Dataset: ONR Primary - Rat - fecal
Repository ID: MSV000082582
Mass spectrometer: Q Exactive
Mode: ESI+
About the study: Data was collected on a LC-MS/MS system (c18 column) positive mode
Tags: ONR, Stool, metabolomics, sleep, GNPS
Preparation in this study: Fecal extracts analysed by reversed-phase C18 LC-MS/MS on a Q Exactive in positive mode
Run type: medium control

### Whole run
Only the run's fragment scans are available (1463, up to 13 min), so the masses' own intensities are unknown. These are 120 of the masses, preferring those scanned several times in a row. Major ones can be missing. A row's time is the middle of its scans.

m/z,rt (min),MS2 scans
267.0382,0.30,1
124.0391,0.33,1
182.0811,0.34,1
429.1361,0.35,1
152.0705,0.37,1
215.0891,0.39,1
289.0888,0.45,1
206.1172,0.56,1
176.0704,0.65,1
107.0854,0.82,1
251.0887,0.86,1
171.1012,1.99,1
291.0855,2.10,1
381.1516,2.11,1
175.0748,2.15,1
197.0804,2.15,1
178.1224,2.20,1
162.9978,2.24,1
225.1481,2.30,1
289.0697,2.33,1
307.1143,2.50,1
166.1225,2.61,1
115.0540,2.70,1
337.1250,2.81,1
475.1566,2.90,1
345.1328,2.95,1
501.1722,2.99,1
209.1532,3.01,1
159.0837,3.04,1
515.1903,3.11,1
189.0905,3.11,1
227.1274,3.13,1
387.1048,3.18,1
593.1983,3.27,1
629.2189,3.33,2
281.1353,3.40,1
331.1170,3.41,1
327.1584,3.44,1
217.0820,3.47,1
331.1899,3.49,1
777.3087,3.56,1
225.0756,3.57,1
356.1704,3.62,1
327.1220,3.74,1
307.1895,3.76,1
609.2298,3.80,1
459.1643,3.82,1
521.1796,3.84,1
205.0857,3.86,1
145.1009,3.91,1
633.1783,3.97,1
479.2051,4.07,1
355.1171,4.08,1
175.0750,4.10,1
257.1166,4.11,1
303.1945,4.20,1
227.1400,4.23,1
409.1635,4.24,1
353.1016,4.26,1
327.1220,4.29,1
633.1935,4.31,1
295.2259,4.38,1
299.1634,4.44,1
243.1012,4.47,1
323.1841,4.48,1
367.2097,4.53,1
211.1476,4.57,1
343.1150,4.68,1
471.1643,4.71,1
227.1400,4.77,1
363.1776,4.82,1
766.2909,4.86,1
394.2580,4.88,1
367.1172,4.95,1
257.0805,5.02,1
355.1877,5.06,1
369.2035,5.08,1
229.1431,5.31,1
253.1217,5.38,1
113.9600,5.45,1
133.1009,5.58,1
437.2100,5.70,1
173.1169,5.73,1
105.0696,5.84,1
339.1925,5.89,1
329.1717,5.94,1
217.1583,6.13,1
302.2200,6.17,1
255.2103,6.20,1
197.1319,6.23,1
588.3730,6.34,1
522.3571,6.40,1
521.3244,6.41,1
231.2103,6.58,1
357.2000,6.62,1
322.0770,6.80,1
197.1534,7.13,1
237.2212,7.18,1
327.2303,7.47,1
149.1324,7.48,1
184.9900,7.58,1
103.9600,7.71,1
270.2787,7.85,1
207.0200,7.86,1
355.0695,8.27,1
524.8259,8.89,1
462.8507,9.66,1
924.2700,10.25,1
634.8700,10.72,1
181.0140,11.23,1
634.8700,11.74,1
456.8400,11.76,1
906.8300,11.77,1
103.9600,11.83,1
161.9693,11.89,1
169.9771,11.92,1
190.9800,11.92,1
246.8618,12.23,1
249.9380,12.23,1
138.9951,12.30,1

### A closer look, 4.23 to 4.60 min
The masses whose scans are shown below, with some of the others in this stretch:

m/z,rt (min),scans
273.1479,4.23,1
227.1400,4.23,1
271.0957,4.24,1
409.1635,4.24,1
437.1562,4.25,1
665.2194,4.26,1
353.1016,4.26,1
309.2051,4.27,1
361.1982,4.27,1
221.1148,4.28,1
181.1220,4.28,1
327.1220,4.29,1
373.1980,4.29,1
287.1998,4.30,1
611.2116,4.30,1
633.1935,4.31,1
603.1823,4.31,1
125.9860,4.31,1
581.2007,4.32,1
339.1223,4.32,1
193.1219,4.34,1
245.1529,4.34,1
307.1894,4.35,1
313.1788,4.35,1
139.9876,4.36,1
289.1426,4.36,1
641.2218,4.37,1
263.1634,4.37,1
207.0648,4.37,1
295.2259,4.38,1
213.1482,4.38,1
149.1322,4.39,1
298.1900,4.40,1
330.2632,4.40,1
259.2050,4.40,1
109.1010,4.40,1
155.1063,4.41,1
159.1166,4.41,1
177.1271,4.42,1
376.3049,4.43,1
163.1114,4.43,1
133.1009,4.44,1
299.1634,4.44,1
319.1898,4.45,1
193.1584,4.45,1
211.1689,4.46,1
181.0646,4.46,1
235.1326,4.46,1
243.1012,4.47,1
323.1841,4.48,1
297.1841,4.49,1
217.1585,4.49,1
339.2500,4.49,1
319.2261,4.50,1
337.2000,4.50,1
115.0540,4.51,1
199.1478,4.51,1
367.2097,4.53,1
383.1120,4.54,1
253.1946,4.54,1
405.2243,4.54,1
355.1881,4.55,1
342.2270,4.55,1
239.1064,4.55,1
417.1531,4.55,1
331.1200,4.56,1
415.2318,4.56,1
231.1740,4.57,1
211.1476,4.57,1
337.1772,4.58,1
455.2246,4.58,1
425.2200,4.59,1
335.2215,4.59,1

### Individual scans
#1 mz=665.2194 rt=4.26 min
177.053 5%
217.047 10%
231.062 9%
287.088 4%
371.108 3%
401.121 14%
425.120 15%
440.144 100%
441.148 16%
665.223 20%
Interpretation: Likely formula C33H38O13 ([M+Na]+, ion C33H38NaO13+). Estimated probability 0.99. Class: Furanoid lignans.
Fragment ions:
177.053 = C8H10NaO3+
217.047 = C10H10NaO4+
231.062 = C11H12NaO4+
401.121 = C19H22NaO8+
425.120 = C21H22NaO8+
440.144 = C22H25NaO8+•
665.223 = C33H38NaO13+ (precursor)
Ranked candidates for C33H38O13 [M+Na]+:
23% HDPP-syringaresinol, COc1cc(C(=O)C(CO)Oc2c(OC)cc(C3OCC4C(c5cc(OC)c(O)c(OC)c5)OCC34)cc2OC)cc(OC)c1O (in silico)
77% something else

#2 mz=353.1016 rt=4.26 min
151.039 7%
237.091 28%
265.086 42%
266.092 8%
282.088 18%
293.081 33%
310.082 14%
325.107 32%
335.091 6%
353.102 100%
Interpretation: Composition C20H17O6+; not identified further. Estimated probability 1.00.
Fragment ions:
151.039 = C8H7O3+
237.091 = C16H13O2+
265.086 = C17H13O3+ (C3H4O3 lost)
282.088 = C17H14O4+•
293.081 = C18H13O4+ (C2H4O2 lost)
310.082 = C18H14O5+•
325.107 = C19H17O5+ (CO lost)
335.091 = C20H15O5+ (H2O lost)
353.102 = C20H17O6+ (precursor)

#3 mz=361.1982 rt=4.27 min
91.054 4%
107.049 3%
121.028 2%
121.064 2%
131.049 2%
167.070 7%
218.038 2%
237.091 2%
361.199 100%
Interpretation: Tentative composition C19H30NaO5+. A better scan would help confirm this. Estimated probability 0.83.
Fragment ions:
91.054 = C7H7+
107.049 = C7H7O+
121.028 = C7H5O2+
121.064 = C8H9O+
131.049 = C9H7O+
167.070 = C9H11O3+
361.199 = C19H30NaO5+ (precursor)

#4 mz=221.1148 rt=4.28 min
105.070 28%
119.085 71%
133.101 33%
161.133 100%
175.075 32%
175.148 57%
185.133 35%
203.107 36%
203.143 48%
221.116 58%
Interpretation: Tentative composition C11H18NaO3+. Estimated probability 0.77.
Fragment ions:
105.070 = C8H9+
119.085 = C9H11+
133.101 = C10H13+
221.116 = C11H18NaO3+ (precursor)

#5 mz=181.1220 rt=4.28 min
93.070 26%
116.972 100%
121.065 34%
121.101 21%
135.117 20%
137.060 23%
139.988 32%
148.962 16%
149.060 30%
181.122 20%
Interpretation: Composition C11H17O2+; not identified further.

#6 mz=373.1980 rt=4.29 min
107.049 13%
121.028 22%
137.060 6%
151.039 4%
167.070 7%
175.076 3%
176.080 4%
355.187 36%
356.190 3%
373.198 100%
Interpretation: Likely formula C20H30O5 ([M+Na]+, ion C20H30NaO5+). Estimated probability 0.92.
Fragment ions:
107.049 = C7H7O+
121.028 = C7H5O2+
137.060 = C8H9O2+
151.039 = C8H7O3+
167.070 = C9H11O3+
175.076 = C11H11O2+
355.187 = C20H28NaO4+ (H2O lost)
373.198 = C20H30NaO5+ (precursor)

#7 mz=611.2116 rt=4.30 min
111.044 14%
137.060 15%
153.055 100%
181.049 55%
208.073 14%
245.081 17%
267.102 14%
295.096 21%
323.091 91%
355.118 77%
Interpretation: Likely formula C32H34O12 ([M+H]+, ion C32H35O12+). Estimated probability 0.83.
Fragment ions:
111.044 = C6H7O2+
137.060 = C8H9O2+
153.055 = C8H9O3+
181.049 = C9H9O4+
208.073 = C11H12O4+•
245.081 = C14H13O4+
267.102 = C17H15O3+
295.096 = C18H15O4+
323.091 = C19H15O5+
355.118 = C20H19O6+
Ranked candidates for C32H34O12 [M+H]+:
12% COc1cc(C(=O)C(CO)Oc2c(OC)cc(C3Oc4c(OC)cc(C=CC=O)cc4C3CO)cc2OC)cc(OC)c1O (in silico)
88% something else

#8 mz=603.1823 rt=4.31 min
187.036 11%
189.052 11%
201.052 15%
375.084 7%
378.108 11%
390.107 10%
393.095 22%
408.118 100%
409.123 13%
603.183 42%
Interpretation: Likely formula C31H32O11 ([M+Na]+, ion C31H32NaO11+). Estimated probability 0.99. Class: 2-arylbenzofuran flavonoids.
Fragment ions:
187.036 = C9H8NaO3+
189.052 = C9H10NaO3+
201.052 = C10H10NaO3+
375.084 = C20H16NaO6+
378.108 = C20H19NaO6+•
393.095 = C20H18NaO7+
408.118 = C21H21NaO7+•
603.183 = C31H32NaO11+ (precursor)
Ranked candidates for C31H32O11 [M+Na]+:
16% COc1cc(C(=O)C(CO)Oc2c(OC)cc(C3Oc4c(OC)cc(C=CC=O)cc4C3CO)cc2OC)ccc1O (in silico)
84% something else

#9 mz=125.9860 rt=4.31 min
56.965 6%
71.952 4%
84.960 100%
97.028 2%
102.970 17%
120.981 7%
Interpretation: Reads as calcium adduct ion (CaC3H4NO2+). Estimated probability 0.65.

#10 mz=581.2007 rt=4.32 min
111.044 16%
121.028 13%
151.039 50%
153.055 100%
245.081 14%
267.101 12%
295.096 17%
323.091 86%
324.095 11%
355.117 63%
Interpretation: Elutes with scan 8, and the two masses fit one molecule, C31H32O11, as [M+Na]+ there and [M+H]+ here. So this ion is probably C31H33O11+.
Fragment ions:
111.044 = C6H7O2+
121.028 = C7H5O2+
151.039 = C8H7O3+
153.055 = C8H9O3+
245.081 = C14H13O4+
267.101 = C17H15O3+
295.096 = C18H15O4+
323.091 = C19H15O5+
355.117 = C20H19O6+

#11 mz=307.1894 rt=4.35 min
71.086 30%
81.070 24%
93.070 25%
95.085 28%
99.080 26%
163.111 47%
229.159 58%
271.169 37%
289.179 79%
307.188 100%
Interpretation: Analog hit: FA 18:2;O3 | [M+H-2H2O]+ | delta +13.9793 | +O -H2. 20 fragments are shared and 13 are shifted. Ion formula C18H27O4+. The formula is firmer than the structure.
Fragment ions:
81.070 = C6H9+
93.070 = C7H9+
95.085 = C7H11+
163.111 = C11H15O+
271.169 = C18H23O2+ (2 H2O lost)
289.179 = C18H25O3+ (H2O lost)
307.188 = C18H27O4+ (precursor)

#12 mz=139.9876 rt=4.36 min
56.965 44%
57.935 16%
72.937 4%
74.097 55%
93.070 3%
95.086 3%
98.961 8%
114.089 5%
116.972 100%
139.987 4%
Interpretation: Likely inorganic or metal-containing ion. A better scan would help confirm this. Estimated probability 0.78.

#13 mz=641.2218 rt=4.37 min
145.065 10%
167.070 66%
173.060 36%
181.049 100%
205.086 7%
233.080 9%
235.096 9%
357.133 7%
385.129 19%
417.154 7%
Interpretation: Likely formula C33H36O13 ([M+H]+, ion C33H37O13+). Estimated probability 0.77. Class: Furanoid lignans.
Fragment ions:
145.065 = C10H9O+
167.070 = C9H11O3+
173.060 = C11H9O2+
181.049 = C9H9O4+
205.086 = C12H13O3+
233.080 = C13H13O4+
235.096 = C13H15O4+
357.133 = C20H21O6+
385.129 = C21H21O7+
417.154 = C22H25O8+

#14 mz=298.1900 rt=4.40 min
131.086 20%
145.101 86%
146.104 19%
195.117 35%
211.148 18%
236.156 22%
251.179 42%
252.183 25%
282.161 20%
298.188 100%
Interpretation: Fragments with one fitting formula: 145.101 C11H13+, 131.086 C10H11+.

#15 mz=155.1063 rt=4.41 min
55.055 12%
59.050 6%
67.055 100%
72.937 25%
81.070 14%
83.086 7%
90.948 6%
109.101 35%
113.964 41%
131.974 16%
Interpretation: Composition C9H15O2+; not identified further. Estimated probability 1.00.
Fragment ions:
55.055 = C4H7+
59.050 = C3H7O+ (C6H8O lost)
67.055 = C5H7+ (C4H8O2 lost)
81.070 = C6H9+ (C3H6O2 lost)
83.086 = C6H11+ (C3H4O2 lost)
109.101 = C8H13+ (CH2O2 lost)

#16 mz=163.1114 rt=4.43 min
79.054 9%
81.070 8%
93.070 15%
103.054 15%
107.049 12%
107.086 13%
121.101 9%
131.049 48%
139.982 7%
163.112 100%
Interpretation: Composition C11H15O+; not identified further. Estimated probability 1.00.
Fragment ions:
79.054 = C6H7+ (C5H8O lost)
81.070 = C6H9+ (C5H6O lost)
93.070 = C7H9+ (C4H6O lost)
103.054 = C8H7+ (C3H8O lost)
107.049 = C7H7O+ (C4H8 lost)
107.086 = C8H11+ (C3H4O lost)
121.101 = C9H13+ (C2H2O lost)
163.112 = C11H15O+ (precursor)

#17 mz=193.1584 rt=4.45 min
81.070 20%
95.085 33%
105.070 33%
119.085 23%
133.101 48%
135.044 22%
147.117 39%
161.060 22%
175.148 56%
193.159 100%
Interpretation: Composition C13H21O+; not identified further. Estimated probability 1.00.
Fragment ions:
81.070 = C6H9+
95.085 = C7H11+ (C6H10O lost)
105.070 = C8H9+ (C5H12O lost)
119.085 = C9H11+ (C4H10O lost)
133.101 = C10H13+ (C3H8O lost)
147.117 = C11H15+ (C2H6O lost)
175.148 = C13H19+ (H2O lost)
193.159 = C13H21O+ (precursor)

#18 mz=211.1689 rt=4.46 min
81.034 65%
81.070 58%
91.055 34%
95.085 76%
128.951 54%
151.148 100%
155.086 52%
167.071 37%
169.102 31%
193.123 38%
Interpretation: Likely formula C13H22O2 ([M+H]+, ion C13H23O2+). Estimated probability 0.82.
Fragment ions:
81.034 = C5H5O+
81.070 = C6H9+
91.055 = C7H7+
95.085 = C7H11+
151.148 = C11H19+ (C2H4O2 lost)

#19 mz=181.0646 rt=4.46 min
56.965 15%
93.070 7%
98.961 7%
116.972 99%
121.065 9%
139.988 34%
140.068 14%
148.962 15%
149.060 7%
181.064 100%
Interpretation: Tentative composition C13H9O+. A better scan would help confirm this. Much of the strong signal is not assigned to this ion.

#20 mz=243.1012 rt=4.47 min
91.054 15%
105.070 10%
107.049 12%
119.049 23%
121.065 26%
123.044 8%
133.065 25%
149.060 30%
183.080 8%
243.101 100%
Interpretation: Likely Pinostilbene, COc1cc(O)cc(C=Cc2ccc(O)cc2)c1 or a close isomer (C15H14O3, [M+H]+). Estimated probability 0.79. Class: Stilbenes.
Fragment ions:
91.054 = C7H7+
105.070 = C8H9+
107.049 = C7H7O+
119.049 = C8H7O+
121.065 = C8H9O+
123.044 = C7H7O2+
133.065 = C9H9O+
149.060 = C9H9O2+ (C6H6O lost)
183.080 = C13H11O+ (C2H4O2 lost)
243.101 = C15H15O3+ (precursor)
Ranked candidates for C15H14O3 [M+H]+:
36% Pinostilbene, COc1cc(O)cc(C=Cc2ccc(O)cc2)c1
11% 3-[2-(2-hydroxyphenyl)ethenyl]-5-methoxyphenol, COc1cc(O)cc(C=Cc2ccccc2O)c1
5% Desoxyrhapontigenin, COc1ccc(C=Cc2cc(O)cc(O)c2)cc1
3% 3-[(E)-2-(3-hydroxyphenyl)ethenyl]-5-methoxyphenol, COc1cc(O)cc(C=Cc2cccc(O)c2)c1
45% something else

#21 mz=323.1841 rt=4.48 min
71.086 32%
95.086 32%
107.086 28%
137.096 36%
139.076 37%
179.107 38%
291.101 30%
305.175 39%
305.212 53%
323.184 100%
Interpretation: Tentative composition C18H27O5+. A better scan would help confirm this. Estimated probability 0.59.
Fragment ions:
71.086 = C5H11+
95.086 = C7H11+
107.086 = C8H11+
137.096 = C9H13O+
139.076 = C8H11O2+
179.107 = C11H15O2+
305.175 = C18H25O4+ (H2O lost)
323.184 = C18H27O5+ (precursor)

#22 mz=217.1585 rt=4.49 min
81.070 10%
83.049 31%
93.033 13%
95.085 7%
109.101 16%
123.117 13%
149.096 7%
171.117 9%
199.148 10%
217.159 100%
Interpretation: Composition C15H21O+; not identified further. Estimated probability 1.00.
Fragment ions:
81.070 = C6H9+
83.049 = C5H7O+
93.033 = C6H5O+
95.085 = C7H11+
109.101 = C8H13+
123.117 = C9H15+ (C6H6O lost)
149.096 = C10H13O+ (C5H8 lost)
171.117 = C13H15+ (C2H6O lost)
199.148 = C15H19+ (H2O lost)
217.159 = C15H21O+ (precursor)

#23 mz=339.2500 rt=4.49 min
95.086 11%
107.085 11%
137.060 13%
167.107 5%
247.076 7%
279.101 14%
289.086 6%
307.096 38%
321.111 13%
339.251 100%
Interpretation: Fragments with one fitting formula: 107.085 C8H11+, 95.086 C7H11+.

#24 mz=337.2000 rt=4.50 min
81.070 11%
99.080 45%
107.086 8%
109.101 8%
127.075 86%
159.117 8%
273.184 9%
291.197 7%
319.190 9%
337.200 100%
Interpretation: Tentative composition C19H29O5+. Estimated probability 0.81.
Fragment ions:
81.070 = C6H9+
99.080 = C6H11O+
107.086 = C8H11+
109.101 = C8H13+
127.075 = C7H11O2+
159.117 = C12H15+
273.184 = C18H25O2+ (CH2O2 + H2O lost)
319.190 = C19H27O4+ (H2O lost)
337.200 = C19H29O5+ (precursor)

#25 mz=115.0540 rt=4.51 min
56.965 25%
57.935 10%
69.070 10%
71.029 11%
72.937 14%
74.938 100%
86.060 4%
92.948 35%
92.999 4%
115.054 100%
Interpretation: Tentative composition C9H7+. May be an in-source fragment. Much of the strong signal is not assigned to this ion.

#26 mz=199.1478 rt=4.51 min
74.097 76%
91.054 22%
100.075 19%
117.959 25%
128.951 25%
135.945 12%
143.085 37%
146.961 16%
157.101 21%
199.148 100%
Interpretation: Tentative composition C15H19+.

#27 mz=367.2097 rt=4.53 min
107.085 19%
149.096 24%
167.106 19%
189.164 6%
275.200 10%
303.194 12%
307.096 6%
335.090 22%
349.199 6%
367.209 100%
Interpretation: Losses from the precursor: H2O to 349.199, CH2O2 + H2O to 303.194. Fragments with one fitting formula: 149.096 C10H13O+, 107.085 C8H11+.

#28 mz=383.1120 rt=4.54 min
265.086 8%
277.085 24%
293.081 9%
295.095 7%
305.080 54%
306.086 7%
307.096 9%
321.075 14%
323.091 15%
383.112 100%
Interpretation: Composition C21H19O7+; not identified further. Estimated probability 1.00.
Fragment ions:
265.086 = C17H13O3+
277.085 = C18H13O3+
293.081 = C18H13O4+ (C3H6O3 lost)
295.095 = C18H15O4+ (C3H4O3 lost)
305.080 = C19H13O4+ (C2H6O3 lost)
307.096 = C19H15O4+ (C2H4O3 lost)
321.075 = C19H13O5+ (C2H6O2 lost)
323.091 = C19H15O5+ (C2H4O2 lost)
383.112 = C21H19O7+ (precursor)

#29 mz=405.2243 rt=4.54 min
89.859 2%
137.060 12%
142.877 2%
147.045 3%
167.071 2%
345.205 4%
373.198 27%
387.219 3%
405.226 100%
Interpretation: Likely formula C21H34O6 ([M+Na]+, ion C21H34NaO6+). Estimated probability 0.95.
Fragment ions:
137.060 = C8H9O2+
147.045 = C9H7O2+
345.205 = C21H29O4+
373.198 = C20H30NaO5+ (CH4O lost)
405.226 = C21H34NaO6+ (precursor)

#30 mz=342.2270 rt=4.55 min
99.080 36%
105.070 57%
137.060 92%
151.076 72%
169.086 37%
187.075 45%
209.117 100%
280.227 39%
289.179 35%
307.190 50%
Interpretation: Composition C18H32NO5+; not identified further. Estimated probability 1.00.
Fragment ions:
99.080 = C6H11O+
105.070 = C8H9+
137.060 = C8H9O2+
151.076 = C9H11O2+
169.086 = C9H13O3+
187.075 = C12H11O2+
209.117 = C12H17O3+
280.227 = C17H30NO2+ (CH2O3 lost)
289.179 = C18H25O3+ (2 H2O + NH3 lost)
307.190 = C18H27O4+ (H2O + NH3 lost)

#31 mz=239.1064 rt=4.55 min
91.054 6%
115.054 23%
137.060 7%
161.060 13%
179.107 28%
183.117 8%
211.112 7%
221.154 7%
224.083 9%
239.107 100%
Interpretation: Composition C16H15O2+; not identified further. Estimated probability 1.00.
Fragment ions:
91.054 = C7H7+
115.054 = C9H7+
137.060 = C8H9O2+
161.060 = C10H9O2+ (C6H6 lost)
183.117 = C14H15+ (C2O2 lost)
211.112 = C15H15O+ (CO lost)
224.083 = C15H12O2+•
239.107 = C16H15O2+ (precursor)

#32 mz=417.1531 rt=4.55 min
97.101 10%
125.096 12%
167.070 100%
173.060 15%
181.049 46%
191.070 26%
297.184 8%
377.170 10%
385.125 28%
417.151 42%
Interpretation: Tentatively Ciwujiatone, COc1cc(C(=O)C2COC(c3cc(OC)c(O)c(OC)c3)C2CO)cc(OC)c1O (C22H26O9, [M+H-H2O]+). Estimated probability 0.55.
Fragment ions:
97.101 = C7H13+
125.096 = C8H13O+
167.070 = C9H11O3+
173.060 = C11H9O2+
181.049 = C9H9O4+
191.070 = C11H11O3+
417.151 = C22H25O8+ (precursor)
Ranked candidates for C22H26O9 [M+H-H2O]+:
55% Ciwujiatone, COc1cc(C(=O)C2COC(c3cc(OC)c(O)c(OC)c3)C2CO)cc(OC)c1O
3% COc1cc(C2OCC3C2COC3(O)c2cc(OC)c(O)c(OC)c2)cc(OC)c1O (in silico)
42% something else

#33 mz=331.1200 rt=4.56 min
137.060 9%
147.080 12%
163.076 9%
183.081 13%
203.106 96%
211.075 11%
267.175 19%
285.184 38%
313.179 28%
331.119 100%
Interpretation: Fragments with one fitting formula: 137.060 C8H9O2+.

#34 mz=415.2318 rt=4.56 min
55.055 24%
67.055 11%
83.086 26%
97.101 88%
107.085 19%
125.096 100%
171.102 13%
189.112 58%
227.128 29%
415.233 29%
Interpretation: Composition C21H35O8+; not identified further. Estimated probability 0.94.
Fragment ions:
55.055 = C4H7+
67.055 = C5H7+
83.086 = C6H11+
97.101 = C7H13+
107.085 = C8H11+
125.096 = C8H13O+
171.102 = C9H15O3+
189.112 = C9H17O4+
227.128 = C12H19O4+
415.233 = C21H35O8+ (precursor)

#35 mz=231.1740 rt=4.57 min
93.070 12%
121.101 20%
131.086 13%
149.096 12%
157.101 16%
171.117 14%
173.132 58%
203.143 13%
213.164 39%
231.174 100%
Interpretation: Composition C16H23O+; not identified further. Estimated probability 1.00.
Fragment ions:
93.070 = C7H9+
121.101 = C9H13+
131.086 = C10H11+
149.096 = C10H13O+ (C6H10 lost)
157.101 = C12H13+ (C4H10O lost)
171.117 = C13H15+ (C3H8O lost)
173.132 = C13H17+ (C3H6O lost)
203.143 = C14H19O+ (C2H4 lost)
213.164 = C16H21+ (H2O lost)
231.174 = C16H23O+ (precursor)

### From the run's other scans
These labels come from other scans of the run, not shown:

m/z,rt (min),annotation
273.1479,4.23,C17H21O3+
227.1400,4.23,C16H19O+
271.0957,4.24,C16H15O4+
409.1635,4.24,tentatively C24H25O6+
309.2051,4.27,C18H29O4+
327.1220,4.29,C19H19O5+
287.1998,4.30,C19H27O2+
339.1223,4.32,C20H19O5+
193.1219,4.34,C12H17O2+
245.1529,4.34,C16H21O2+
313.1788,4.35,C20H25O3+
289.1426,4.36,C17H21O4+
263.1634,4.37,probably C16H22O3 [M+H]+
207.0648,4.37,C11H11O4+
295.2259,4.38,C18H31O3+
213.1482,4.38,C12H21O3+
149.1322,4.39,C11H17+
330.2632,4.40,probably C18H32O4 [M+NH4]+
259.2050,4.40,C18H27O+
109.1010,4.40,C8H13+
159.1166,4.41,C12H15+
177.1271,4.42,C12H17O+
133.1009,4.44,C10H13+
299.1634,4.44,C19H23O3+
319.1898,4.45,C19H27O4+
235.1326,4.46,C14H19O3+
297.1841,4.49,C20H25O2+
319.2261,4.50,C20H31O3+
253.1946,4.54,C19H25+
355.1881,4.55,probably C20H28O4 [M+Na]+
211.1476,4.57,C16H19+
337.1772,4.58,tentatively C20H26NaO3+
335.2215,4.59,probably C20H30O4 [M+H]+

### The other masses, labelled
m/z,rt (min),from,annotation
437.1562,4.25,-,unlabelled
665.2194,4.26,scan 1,probably C33H38O13 [M+Na]+
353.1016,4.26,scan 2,C20H17O6+
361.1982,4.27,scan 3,tentatively C19H30NaO5+
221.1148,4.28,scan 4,tentatively C11H18NaO3+
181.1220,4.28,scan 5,probably C11H17O2+
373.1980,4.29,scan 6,probably C20H30O5 [M+Na]+
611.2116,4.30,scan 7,probably C32H34O12 [M+H]+
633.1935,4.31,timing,probably [M+Na]+ of the molecule that gives 611.2116 (C32H34O12)
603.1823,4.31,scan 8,probably C31H32O11 [M+Na]+
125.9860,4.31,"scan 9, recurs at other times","probably a calcium adduct ion (perhaps background, or a peak's tail)"
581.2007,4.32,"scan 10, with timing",probably [M+H]+ of the molecule that gives 603.1823 (C31H32O11)
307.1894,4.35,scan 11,C18H27O4+
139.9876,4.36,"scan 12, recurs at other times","probably an inorganic or metal-containing ion (perhaps background, or a peak's tail)"
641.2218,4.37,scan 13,probably C33H36O13 [M+H]+
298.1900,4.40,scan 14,unlabelled
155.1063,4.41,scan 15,C9H15O2+
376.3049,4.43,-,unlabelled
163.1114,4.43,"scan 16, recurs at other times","C11H15O+ (perhaps background, or a peak's tail)"
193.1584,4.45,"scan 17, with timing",probably [M+H-H2O]+ of the molecule that gives 211.1689 (C13H22O2)
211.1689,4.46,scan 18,probably C13H22O2 [M+H]+
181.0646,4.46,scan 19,tentatively C13H9O+ (the spectrum may be mixed)
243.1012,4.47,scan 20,"likely Pinostilbene or an isomer, C15H14O3 [M+H]+"
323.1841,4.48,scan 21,tentatively C18H27O5+
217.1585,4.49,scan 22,C15H21O+
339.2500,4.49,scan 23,unlabelled
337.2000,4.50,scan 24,tentatively C19H29O5+
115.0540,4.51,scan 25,tentatively C9H7+ (the spectrum may be mixed)
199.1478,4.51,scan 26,tentatively C15H19+
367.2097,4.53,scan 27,unlabelled
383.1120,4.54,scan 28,C21H19O7+
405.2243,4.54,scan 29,probably C21H34O6 [M+Na]+
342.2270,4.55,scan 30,C18H32NO5+
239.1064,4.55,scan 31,C16H15O2+
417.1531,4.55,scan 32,"tentatively Ciwujiatone, C22H26O9 [M+H-H2O]+"
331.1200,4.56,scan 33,unlabelled
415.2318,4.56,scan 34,C21H35O8+
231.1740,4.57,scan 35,C16H23O+
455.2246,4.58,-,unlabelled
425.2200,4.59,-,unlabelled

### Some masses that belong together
- At 4.30 min, 2 masses probably come from one molecule, C32H34O12: 611.2116 [M+H]+ and 633.1935 [M+Na]+.
- At 4.31 min, 2 masses probably come from one molecule, C31H32O11: 603.1823 [M+Na]+ and 581.2007 [M+H]+.
- At 4.46 min, 2 masses probably come from one molecule, C13H22O2: 211.1689 [M+H]+ and 193.1584 [M+H-H2O]+.